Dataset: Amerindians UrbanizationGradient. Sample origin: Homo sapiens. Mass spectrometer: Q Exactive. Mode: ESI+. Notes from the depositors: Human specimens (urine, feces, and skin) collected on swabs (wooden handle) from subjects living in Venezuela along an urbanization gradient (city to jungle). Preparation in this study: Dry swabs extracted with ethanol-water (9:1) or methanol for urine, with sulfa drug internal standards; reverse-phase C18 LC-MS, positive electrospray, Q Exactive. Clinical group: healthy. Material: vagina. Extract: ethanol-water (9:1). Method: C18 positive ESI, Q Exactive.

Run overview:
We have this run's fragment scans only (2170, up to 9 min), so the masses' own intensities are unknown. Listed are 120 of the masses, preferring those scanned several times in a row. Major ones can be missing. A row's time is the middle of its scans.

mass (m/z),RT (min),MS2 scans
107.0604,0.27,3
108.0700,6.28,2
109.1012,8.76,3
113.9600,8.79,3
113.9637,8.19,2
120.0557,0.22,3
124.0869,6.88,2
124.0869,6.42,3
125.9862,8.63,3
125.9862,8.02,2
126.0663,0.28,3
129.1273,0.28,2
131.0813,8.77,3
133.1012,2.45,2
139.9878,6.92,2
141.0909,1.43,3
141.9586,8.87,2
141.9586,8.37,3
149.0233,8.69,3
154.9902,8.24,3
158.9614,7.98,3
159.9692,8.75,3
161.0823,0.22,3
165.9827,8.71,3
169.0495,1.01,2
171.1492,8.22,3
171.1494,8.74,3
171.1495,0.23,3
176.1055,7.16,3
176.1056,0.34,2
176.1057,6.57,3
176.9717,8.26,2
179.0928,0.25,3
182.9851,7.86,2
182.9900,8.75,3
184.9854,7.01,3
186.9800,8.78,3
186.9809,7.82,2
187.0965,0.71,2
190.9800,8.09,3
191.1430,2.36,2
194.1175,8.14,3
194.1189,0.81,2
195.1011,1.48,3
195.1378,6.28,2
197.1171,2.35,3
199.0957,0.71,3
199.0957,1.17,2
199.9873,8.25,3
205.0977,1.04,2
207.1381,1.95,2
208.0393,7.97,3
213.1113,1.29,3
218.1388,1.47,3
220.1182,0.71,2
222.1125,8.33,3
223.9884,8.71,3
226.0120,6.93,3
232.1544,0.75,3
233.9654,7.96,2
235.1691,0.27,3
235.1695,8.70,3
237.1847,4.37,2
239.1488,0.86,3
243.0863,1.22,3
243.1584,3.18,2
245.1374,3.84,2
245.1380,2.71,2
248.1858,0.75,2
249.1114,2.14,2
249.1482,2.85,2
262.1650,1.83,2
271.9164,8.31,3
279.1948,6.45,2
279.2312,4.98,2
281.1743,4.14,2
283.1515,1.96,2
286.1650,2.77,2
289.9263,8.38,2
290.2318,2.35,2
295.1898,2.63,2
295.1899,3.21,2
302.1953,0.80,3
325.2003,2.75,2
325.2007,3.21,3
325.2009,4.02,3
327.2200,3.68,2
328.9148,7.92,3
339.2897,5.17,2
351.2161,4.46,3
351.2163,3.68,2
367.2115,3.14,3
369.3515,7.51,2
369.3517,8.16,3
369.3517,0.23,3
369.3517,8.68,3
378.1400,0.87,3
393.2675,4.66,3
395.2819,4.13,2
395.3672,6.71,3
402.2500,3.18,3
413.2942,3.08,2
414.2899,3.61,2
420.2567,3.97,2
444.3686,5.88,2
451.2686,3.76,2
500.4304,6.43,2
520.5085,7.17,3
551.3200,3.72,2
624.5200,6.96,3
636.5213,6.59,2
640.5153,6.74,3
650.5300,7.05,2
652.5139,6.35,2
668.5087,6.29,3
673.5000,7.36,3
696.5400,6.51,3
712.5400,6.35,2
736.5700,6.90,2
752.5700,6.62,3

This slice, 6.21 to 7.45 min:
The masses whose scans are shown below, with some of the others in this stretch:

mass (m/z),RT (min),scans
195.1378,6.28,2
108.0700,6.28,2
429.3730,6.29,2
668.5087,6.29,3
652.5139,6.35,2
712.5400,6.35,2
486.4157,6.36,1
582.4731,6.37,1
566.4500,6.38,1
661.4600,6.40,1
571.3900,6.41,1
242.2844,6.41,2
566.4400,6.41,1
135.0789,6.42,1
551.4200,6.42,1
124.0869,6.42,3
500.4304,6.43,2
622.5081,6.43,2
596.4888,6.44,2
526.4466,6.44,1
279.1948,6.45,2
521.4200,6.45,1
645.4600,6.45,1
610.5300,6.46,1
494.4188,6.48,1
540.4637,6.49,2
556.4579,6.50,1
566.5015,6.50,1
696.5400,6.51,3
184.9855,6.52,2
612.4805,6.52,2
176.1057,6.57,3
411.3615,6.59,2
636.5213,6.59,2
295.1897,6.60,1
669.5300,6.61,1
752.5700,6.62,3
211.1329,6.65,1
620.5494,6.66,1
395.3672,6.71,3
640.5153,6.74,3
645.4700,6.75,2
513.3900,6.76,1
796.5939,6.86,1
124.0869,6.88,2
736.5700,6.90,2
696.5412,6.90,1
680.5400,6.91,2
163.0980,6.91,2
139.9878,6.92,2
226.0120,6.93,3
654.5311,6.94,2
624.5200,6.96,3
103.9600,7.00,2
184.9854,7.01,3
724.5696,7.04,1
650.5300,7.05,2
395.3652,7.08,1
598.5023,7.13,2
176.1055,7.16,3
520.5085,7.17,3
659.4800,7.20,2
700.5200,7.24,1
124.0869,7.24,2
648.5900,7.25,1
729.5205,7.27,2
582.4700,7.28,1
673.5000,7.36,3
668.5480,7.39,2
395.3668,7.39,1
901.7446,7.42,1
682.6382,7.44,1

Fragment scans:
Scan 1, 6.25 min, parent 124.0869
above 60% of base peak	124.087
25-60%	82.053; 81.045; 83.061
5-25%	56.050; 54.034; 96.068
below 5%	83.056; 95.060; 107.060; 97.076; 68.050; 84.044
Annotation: The ion is C6H10N3+. Confidence 1.00.
Peak formulas, by exact mass:
- 54.034 C3H4N+ loss of C3H6N2
- 56.050 C3H6N+ loss of C3H4N2
- 68.050 C4H6N+ loss of C2H4N2
- 81.045 C4H5N2+ loss of C2H5N
- 83.061 C4H7N2+ loss of C2H3N
- 95.060 C5H7N2+ loss of CH3N
- 97.076 C5H9N2+ loss of HCN
- 107.060 C6H7N2+ loss of NH3
- 124.087 C6H10N3+ (precursor)

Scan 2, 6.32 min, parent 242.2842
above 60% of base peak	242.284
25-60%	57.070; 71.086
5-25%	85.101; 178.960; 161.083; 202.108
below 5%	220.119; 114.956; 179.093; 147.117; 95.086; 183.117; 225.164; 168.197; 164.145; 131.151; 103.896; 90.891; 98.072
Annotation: The ion is C16H36N+. Confidence 1.00. Likely class: Organonitrogen compounds.
Peak formulas, by exact mass:
- 57.070 C4H9+
- 71.086 C5H11+
- 85.101 C6H13+
- 242.284 C16H36N+ (precursor)

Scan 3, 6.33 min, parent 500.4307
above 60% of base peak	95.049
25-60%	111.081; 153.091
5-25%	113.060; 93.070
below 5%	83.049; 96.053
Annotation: Formula only (level 4): ion C29H58NO5+; adduct uncertain.
Peak formulas, by exact mass:
- 93.070 C7H9+
- 95.049 C6H7O+
- 111.081 C7H11O+
- 113.060 C6H9O2+
- 153.091 C9H13O2+

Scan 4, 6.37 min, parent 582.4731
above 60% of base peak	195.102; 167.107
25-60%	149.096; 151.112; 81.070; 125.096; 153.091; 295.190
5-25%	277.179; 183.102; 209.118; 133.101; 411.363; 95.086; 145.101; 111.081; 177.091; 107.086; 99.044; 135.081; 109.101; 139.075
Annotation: Formula candidates: C34H64NO6+ 0.80. The first would be C34H60O6 as [M+NH4]+. Under C34H64NO6+: fragment formulas: 295.190 C17H27O4+, 277.179 C17H25O3+, 209.118 C12H17O3+, 195.102 C11H15O3+, 183.102 C10H15O3+, 177.091 C11H13O2+, 167.107 C10H15O2+, 153.091 C9H13O2+, 151.112 C10H15O+, 145.101 C11H13+, 139.075 C8H11O2+, 111.081 C7H11O+, 109.101 C8H13+, 107.086 C8H11+, 99.044 C5H7O2+, 95.086 C7H11+, 81.070 C6H9+. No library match.

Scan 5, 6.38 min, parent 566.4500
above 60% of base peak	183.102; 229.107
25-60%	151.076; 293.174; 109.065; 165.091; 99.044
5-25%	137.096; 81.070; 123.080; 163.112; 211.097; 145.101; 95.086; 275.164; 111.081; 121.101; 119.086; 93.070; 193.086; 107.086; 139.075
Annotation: Fragments with one fitting formula: 163.112 C11H15O+, 145.101 C11H13+, 119.086 C9H11+, 107.086 C8H11+, 95.086 C7H11+, 93.070 C7H9+, 81.070 C6H9+. No formula scored well. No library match.

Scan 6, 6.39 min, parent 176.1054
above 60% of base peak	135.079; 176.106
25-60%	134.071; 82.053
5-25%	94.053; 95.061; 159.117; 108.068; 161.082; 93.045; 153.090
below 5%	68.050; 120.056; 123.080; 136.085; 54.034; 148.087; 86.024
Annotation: No formula scored well. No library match.

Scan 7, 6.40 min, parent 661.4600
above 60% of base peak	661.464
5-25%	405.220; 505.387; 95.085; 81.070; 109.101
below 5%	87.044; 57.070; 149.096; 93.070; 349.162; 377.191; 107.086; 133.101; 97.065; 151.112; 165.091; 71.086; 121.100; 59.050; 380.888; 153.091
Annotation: Fragments with one fitting formula: 109.101 C8H13+, 107.086 C8H11+, 95.085 C7H11+, 93.070 C7H9+, 87.044 C4H7O2+, 81.070 C6H9+, 71.086 C5H11+, 59.050 C3H7O+, 57.070 C4H9+. No formula scored well. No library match.

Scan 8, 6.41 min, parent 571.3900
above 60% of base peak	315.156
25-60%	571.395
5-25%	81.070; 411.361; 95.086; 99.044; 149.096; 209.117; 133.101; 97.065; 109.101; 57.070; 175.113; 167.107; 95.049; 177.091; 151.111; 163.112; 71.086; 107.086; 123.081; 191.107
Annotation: Fragments with one fitting formula: 109.101 C8H13+, 107.086 C8H11+, 95.086 C7H11+, 95.049 C6H7O+, 81.070 C6H9+, 71.086 C5H11+, 57.070 C4H9+. No formula scored well. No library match.

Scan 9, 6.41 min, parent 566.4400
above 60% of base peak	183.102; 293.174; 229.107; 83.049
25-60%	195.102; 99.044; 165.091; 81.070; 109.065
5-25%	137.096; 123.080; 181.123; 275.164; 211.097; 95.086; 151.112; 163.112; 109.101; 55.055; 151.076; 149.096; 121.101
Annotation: Ion formula probably C33H60NO6+. This ion alone may not settle the call. Confidence 0.56.
Peak formulas, by exact mass:
- 55.055 C4H7+
- 81.070 C6H9+
- 83.049 C5H7O+
- 95.086 C7H11+
- 99.044 C5H7O2+
- 109.065 C7H9O+
- 109.101 C8H13+
- 137.096 C9H13O+
- 151.076 C9H11O2+
- 151.112 C10H15O+
- 163.112 C11H15O+
- 165.091 C10H13O2+
- 181.123 C11H17O2+
- 183.102 C10H15O3+
- 195.102 C11H15O3+
- 211.097 C11H15O4+
- 229.107 C11H17O5+
- 275.164 C17H23O3+
- 293.174 C17H25O4+

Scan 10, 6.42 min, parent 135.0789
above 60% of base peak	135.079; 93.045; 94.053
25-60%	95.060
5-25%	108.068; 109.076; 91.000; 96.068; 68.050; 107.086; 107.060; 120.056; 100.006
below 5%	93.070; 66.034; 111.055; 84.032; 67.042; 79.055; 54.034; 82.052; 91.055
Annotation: Neutral losses: HCN to 108.068. Fragments with one fitting formula: 107.086 C8H11+, 107.060 C6H7N2+, 95.060 C5H7N2+, 93.045 C5H5N2+, 68.050 C4H6N+. No formula scored well. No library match.

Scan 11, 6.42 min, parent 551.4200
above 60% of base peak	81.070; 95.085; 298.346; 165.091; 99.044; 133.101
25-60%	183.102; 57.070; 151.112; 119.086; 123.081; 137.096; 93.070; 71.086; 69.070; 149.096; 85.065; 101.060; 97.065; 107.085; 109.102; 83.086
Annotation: Fragments with one fitting formula: 151.112 C10H15O+, 119.086 C9H11+, 109.102 C8H13+, 107.085 C8H11+, 95.085 C7H11+, 93.070 C7H9+, 85.065 C5H9O+, 83.086 C6H11+, 81.070 C6H9+, 71.086 C5H11+, 69.070 C5H9+, 57.070 C4H9+. Formula candidates: C35H55N2O3+ 0.37. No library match.

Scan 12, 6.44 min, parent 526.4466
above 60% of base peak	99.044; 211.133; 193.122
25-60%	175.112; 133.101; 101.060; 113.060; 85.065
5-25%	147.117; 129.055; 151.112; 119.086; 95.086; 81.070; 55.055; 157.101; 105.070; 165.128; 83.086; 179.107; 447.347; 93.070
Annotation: Formula candidates: C31H60NO5+ 0.86. Under C31H60NO5+: assigned ions: 211.133 C12H19O3+, 193.122 C12H17O2+, 179.107 C11H15O2+, 175.112 C12H15O+, 165.128 C11H17O+, 157.101 C12H13+, 151.112 C10H15O+, 147.117 C11H15+, 129.055 C6H9O3+, 119.086 C9H11+, 113.060 C6H9O2+, 105.070 C8H9+, 101.060 C5H9O2+, 99.044 C5H7O2+, 95.086 C7H11+, 93.070 C7H9+, 85.065 C5H9O+, 83.086 C6H11+, 81.070 C6H9+, 55.055 C4H7+. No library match.

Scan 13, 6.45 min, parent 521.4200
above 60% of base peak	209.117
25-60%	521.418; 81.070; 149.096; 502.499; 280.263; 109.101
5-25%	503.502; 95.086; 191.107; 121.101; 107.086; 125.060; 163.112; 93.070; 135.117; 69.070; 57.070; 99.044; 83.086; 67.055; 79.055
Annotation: Formula candidates: C32H57O5+ 0.59. Under C32H57O5+: assigned product ions: 209.117 C12H17O3+, 191.107 C12H15O2+, 163.112 C11H15O+, 135.117 C10H15+, 125.060 C7H9O2+, 109.101 C8H13+, 107.086 C8H11+, 99.044 C5H7O2+, 95.086 C7H11+, 93.070 C7H9+, 83.086 C6H11+, 81.070 C6H9+, 79.055 C6H7+, 69.070 C5H9+, 67.055 C5H7+, 57.070 C4H9+. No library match.

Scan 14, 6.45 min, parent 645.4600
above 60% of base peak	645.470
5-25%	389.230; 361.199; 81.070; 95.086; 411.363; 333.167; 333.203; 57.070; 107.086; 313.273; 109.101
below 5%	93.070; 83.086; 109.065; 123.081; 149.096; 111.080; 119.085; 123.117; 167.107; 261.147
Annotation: Fragments with one fitting formula: 123.117 C9H15+, 119.085 C9H11+, 109.101 C8H13+, 109.065 C7H9O+, 107.086 C8H11+, 95.086 C7H11+, 93.070 C7H9+, 83.086 C6H11+, 81.070 C6H9+, 57.070 C4H9+. No formula scored well. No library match.

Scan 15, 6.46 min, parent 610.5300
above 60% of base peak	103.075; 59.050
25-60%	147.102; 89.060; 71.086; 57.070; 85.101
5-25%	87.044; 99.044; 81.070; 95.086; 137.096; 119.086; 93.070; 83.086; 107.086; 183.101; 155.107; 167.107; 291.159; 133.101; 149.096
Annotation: Fragments with one fitting formula: 119.086 C9H11+, 107.086 C8H11+, 95.086 C7H11+, 93.070 C7H9+, 89.060 C4H9O2+, 87.044 C4H7O2+, 85.101 C6H13+, 83.086 C6H11+, 81.070 C6H9+, 71.086 C5H11+, 59.050 C3H7O+, 57.070 C4H9+. Often a marker: 89.060 (polyethylene glycol unit); isomers are possible. No formula scored well. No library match.

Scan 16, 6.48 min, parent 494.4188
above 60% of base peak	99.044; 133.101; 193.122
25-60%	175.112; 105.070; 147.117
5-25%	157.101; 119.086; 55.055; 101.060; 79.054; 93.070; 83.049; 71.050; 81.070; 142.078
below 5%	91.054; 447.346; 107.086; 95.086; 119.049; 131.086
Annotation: Likely formula C30H52O4 ([M+NH4]+, ion C30H56NO4+). Confidence 0.81.
Peak formulas, by exact mass:
- 55.055 C4H7+
- 71.050 C4H7O+
- 79.054 C6H7+
- 81.070 C6H9+
- 83.049 C5H7O+
- 91.054 C7H7+
- 93.070 C7H9+
- 95.086 C7H11+
- 99.044 C5H7O2+
- 101.060 C5H9O2+
- 105.070 C8H9+
- 107.086 C8H11+
- 119.086 C9H11+
- 147.117 C11H15+
- 157.101 C12H13+
- 175.112 C12H15O+
- 193.122 C12H17O2+

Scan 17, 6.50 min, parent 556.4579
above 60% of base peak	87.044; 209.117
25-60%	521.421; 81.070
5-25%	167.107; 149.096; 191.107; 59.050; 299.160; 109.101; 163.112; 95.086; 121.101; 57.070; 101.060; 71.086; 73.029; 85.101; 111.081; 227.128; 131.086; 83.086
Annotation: Likely formula C32H58O6 ([M+NH4]+, ion C32H62NO6+). Confidence 0.84.
Peak formulas, by exact mass:
- 57.070 C4H9+
- 59.050 C3H7O+
- 71.086 C5H11+
- 73.029 C3H5O2+
- 81.070 C6H9+
- 83.086 C6H11+
- 85.101 C6H13+
- 87.044 C4H7O2+
- 95.086 C7H11+
- 101.060 C5H9O2+
- 109.101 C8H13+
- 111.081 C7H11O+
- 131.086 C10H11+
- 163.112 C11H15O+
- 167.107 C10H15O2+
- 191.107 C12H15O2+
- 209.117 C12H17O3+
- 227.128 C12H19O4+
- 521.421 C32H57O5+ loss of H2O + NH3

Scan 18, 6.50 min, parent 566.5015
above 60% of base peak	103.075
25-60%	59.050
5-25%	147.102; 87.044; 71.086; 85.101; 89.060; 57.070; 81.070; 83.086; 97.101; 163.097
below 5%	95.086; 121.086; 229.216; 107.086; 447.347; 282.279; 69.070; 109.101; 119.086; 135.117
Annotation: Ion formula probably C31H68NO7+. Confidence 0.57.
Candidates for C31H64O7 [M+NH4]+, with the chance of each:
- 28% CCCCCCCCCCCCCCCCCCOCCOCCOCCOCCOCCOCCOC
- 72% something else
Peak formulas, by exact mass:
- 57.070 C4H9+
- 59.050 C3H7O+
- 71.086 C5H11+
- 81.070 C6H9+
- 83.086 C6H11+
- 85.101 C6H13+
- 87.044 C4H7O2+
- 95.086 C7H11+
- 97.101 C7H13+
- 103.075 C5H11O2+
- 147.102 C7H15O3+
- 163.097 C7H15O4+

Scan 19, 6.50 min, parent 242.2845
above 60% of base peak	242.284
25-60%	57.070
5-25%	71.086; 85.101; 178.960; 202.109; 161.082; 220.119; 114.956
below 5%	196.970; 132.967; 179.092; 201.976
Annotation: The ion is C16H36N+. Confidence 1.00. Likely class: Organonitrogen compounds.
Peak formulas, by exact mass:
- 57.070 C4H9+
- 71.086 C5H11+
- 85.101 C6H13+
- 242.284 C16H36N+ (precursor)

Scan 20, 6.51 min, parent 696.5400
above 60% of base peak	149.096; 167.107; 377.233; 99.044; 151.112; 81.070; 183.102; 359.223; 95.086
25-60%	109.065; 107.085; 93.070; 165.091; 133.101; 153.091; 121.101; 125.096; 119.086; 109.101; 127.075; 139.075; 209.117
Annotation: Ion formula probably C40H74NO8+. This ion alone may not settle the call. Confidence 0.66.
Peak formulas, by exact mass:
- 81.070 C6H9+
- 93.070 C7H9+
- 95.086 C7H11+
- 99.044 C5H7O2+
- 107.085 C8H11+
- 109.065 C7H9O+
- 109.101 C8H13+
- 119.086 C9H11+
- 127.075 C7H11O2+
- 139.075 C8H11O2+
- 151.112 C10H15O+
- 153.091 C9H13O2+
- 165.091 C10H13O2+
- 167.107 C10H15O2+
- 183.102 C10H15O3+
- 209.117 C12H17O3+
- 359.223 C22H31O4+
- 377.233 C22H33O5+

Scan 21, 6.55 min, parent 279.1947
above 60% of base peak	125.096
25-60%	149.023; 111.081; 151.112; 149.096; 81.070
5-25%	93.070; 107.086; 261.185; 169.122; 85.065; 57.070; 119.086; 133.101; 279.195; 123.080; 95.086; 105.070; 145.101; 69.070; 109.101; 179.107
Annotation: The ion is C17H27O3+. Confidence 1.00.
Peak formulas, by exact mass:
- 57.070 C4H9+
- 69.070 C5H9+
- 81.070 C6H9+
- 85.065 C5H9O+
- 93.070 C7H9+
- 95.086 C7H11+
- 105.070 C8H9+
- 107.086 C8H11+
- 109.101 C8H13+
- 111.081 C7H11O+
- 119.086 C9H11+
- 145.101 C11H13+
- 151.112 C10H15O+
- 169.122 C10H17O2+
- 179.107 C11H15O2+
- 261.185 C17H25O2+ loss of H2O
- 279.195 C17H27O3+ (precursor)

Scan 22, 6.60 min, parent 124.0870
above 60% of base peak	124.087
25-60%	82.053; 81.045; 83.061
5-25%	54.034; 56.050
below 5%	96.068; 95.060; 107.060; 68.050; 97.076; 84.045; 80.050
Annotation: The ion is C6H10N3+. Confidence 1.00.
Peak formulas, by exact mass:
- 54.034 C3H4N+ loss of C3H6N2
- 56.050 C3H6N+ loss of C3H4N2
- 68.050 C4H6N+ loss of C2H4N2
- 81.045 C4H5N2+ loss of C2H5N
- 83.061 C4H7N2+ loss of C2H3N
- 95.060 C5H7N2+ loss of CH3N
- 97.076 C5H9N2+ loss of HCN
- 107.060 C6H7N2+ loss of NH3
- 124.087 C6H10N3+ (precursor)

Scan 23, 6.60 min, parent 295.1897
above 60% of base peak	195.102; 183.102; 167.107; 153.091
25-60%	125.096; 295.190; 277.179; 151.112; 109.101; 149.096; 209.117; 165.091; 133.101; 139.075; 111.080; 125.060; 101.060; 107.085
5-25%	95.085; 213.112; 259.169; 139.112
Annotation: The ion is C17H27O4+. Confidence 0.99.
Peak formulas, by exact mass:
- 95.085 C7H11+
- 101.060 C5H9O2+
- 107.085 C8H11+
- 109.101 C8H13+
- 111.080 C7H11O+
- 125.060 C7H9O2+
- 139.075 C8H11O2+
- 139.112 C9H15O+
- 151.112 C10H15O+
- 153.091 C9H13O2+
- 165.091 C10H13O2+
- 167.107 C10H15O2+
- 183.102 C10H15O3+
- 195.102 C11H15O3+
- 209.117 C12H17O3+ loss of C5H10O
- 213.112 C11H17O4+ loss of C6H10
- 259.169 C17H23O2+ loss of 2 H2O
- 277.179 C17H25O3+ loss of H2O
- 295.190 C17H27O4+ (precursor)

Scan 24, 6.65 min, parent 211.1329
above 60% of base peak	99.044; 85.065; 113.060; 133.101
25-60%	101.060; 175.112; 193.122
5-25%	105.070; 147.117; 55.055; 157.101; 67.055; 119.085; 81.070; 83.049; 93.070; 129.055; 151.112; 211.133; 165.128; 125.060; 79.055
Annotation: The ion is C12H19O3+. Confidence 1.00.
Peak formulas, by exact mass:
- 55.055 C4H7+
- 67.055 C5H7+
- 79.055 C6H7+
- 81.070 C6H9+
- 83.049 C5H7O+
- 85.065 C5H9O+
- 93.070 C7H9+
- 99.044 C5H7O2+
- 101.060 C5H9O2+
- 105.070 C8H9+
- 113.060 C6H9O2+ loss of C6H10O
- 119.085 C9H11+ loss of C3H8O3
- 125.060 C7H9O2+ loss of C5H10O
- 129.055 C6H9O3+ loss of C6H10
- 147.117 C11H15+ loss of CH2O2 + H2O
- 151.112 C10H15O+ loss of C2H4O2
- 157.101 C12H13+ loss of 3 H2O
- 165.128 C11H17O+ loss of CH2O2
- 175.112 C12H15O+ loss of 2 H2O
- 193.122 C12H17O2+ loss of H2O
- 211.133 C12H19O3+ (precursor)

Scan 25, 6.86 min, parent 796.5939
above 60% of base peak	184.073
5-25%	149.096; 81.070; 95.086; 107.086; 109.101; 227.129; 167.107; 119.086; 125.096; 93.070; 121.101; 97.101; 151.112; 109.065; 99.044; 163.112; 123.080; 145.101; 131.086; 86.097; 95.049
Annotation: Fragments with one fitting formula: 145.101 C11H13+, 131.086 C10H11+, 119.086 C9H11+, 109.101 C8H13+, 107.086 C8H11+, 97.101 C7H13+, 95.086 C7H11+, 93.070 C7H9+, 86.097 C5H12N+, 81.070 C6H9+. No formula scored well. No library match.

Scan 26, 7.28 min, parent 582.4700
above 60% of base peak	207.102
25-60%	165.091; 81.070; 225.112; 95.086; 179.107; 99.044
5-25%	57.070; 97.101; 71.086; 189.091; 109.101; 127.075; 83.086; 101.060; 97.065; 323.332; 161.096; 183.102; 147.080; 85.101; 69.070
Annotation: Fragments with one fitting formula: 109.101 C8H13+, 97.101 C7H13+, 95.086 C7H11+, 85.101 C6H13+, 83.086 C6H11+, 81.070 C6H9+, 71.086 C5H11+, 69.070 C5H9+, 57.070 C4H9+. Formula candidates: C34H64NO6+ 0.33. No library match.

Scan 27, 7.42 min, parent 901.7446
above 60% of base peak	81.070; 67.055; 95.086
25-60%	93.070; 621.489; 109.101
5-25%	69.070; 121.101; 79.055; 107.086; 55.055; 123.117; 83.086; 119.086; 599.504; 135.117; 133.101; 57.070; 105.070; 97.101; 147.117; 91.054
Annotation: Fragments with one fitting formula: 147.117 C11H15+, 135.117 C10H15+, 123.117 C9H15+, 119.086 C9H11+, 109.101 C8H13+, 107.086 C8H11+, 105.070 C8H9+, 97.101 C7H13+, 95.086 C7H11+, 93.070 C7H9+, 91.054 C7H7+, 83.086 C6H11+, 81.070 C6H9+, 79.055 C6H7+, 69.070 C5H9+, 67.055 C5H7+, 57.070 C4H9+, 55.055 C4H7+. No formula scored well. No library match.

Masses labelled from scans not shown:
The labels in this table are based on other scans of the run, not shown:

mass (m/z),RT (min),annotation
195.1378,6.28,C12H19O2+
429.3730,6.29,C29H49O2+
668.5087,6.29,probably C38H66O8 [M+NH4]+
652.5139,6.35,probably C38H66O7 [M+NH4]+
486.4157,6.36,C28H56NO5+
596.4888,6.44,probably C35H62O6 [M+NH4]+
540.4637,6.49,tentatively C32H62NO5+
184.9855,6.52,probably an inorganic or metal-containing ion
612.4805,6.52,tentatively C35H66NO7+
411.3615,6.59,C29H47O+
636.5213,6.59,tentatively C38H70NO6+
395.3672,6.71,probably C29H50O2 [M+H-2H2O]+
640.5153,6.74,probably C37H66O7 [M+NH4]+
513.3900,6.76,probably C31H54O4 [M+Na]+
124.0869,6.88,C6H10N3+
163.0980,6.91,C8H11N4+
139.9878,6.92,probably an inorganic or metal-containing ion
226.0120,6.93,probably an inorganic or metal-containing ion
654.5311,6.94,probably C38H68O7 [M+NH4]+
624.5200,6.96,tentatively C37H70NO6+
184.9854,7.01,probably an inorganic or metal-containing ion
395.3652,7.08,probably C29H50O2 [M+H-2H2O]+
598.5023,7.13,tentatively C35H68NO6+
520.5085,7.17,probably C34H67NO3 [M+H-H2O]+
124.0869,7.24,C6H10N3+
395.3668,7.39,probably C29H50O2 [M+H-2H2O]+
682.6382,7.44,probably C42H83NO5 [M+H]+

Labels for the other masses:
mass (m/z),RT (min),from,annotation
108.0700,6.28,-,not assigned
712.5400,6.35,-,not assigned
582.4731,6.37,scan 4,not assigned
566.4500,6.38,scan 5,not assigned
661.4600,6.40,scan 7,not assigned
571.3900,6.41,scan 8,not assigned
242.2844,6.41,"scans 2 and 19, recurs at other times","C16H36N+ (perhaps background, or a peak's tail)"
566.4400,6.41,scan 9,tentatively C33H60NO6+
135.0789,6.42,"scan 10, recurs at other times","not assigned (perhaps background, or a peak's tail)"
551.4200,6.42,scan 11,not assigned
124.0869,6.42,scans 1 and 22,C6H10N3+
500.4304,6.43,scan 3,C29H58NO5+
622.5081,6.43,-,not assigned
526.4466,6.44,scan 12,not assigned
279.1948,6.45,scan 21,C17H27O3+
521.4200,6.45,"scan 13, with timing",probably [M+H-H2O]+ of the molecule that gives 556.4579 (C32H58O6)
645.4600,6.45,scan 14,not assigned
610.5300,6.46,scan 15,not assigned
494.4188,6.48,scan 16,probably C30H52O4 [M+NH4]+
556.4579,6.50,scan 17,probably C32H58O6 [M+NH4]+
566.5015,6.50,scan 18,tentatively C31H68NO7+
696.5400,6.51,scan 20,tentatively C40H74NO8+
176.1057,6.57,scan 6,not assigned
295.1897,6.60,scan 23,C17H27O4+
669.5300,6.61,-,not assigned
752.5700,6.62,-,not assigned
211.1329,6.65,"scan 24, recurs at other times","C12H19O3+ (perhaps background, or a peak's tail)"
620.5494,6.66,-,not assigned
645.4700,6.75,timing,probably [M+Na]+ of the molecule that gives 640.5153 (C37H66O7)
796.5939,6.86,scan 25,not assigned
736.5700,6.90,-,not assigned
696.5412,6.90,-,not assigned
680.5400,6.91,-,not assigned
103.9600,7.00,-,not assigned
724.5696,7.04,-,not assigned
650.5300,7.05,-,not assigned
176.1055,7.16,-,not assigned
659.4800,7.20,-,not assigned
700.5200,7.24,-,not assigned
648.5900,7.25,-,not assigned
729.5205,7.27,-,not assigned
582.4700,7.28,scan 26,not assigned
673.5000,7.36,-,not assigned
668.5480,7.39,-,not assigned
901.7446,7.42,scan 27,not assigned

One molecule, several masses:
- At 6.50 min, 2 masses probably come from one molecule, C32H58O6: 556.4579 [M+NH4]+ and 521.4200 [M+H-H2O]+.
- At 6.74 min, 2 masses probably come from one molecule, C37H66O7: 640.5153 [M+NH4]+ and 645.4700 [M+Na]+.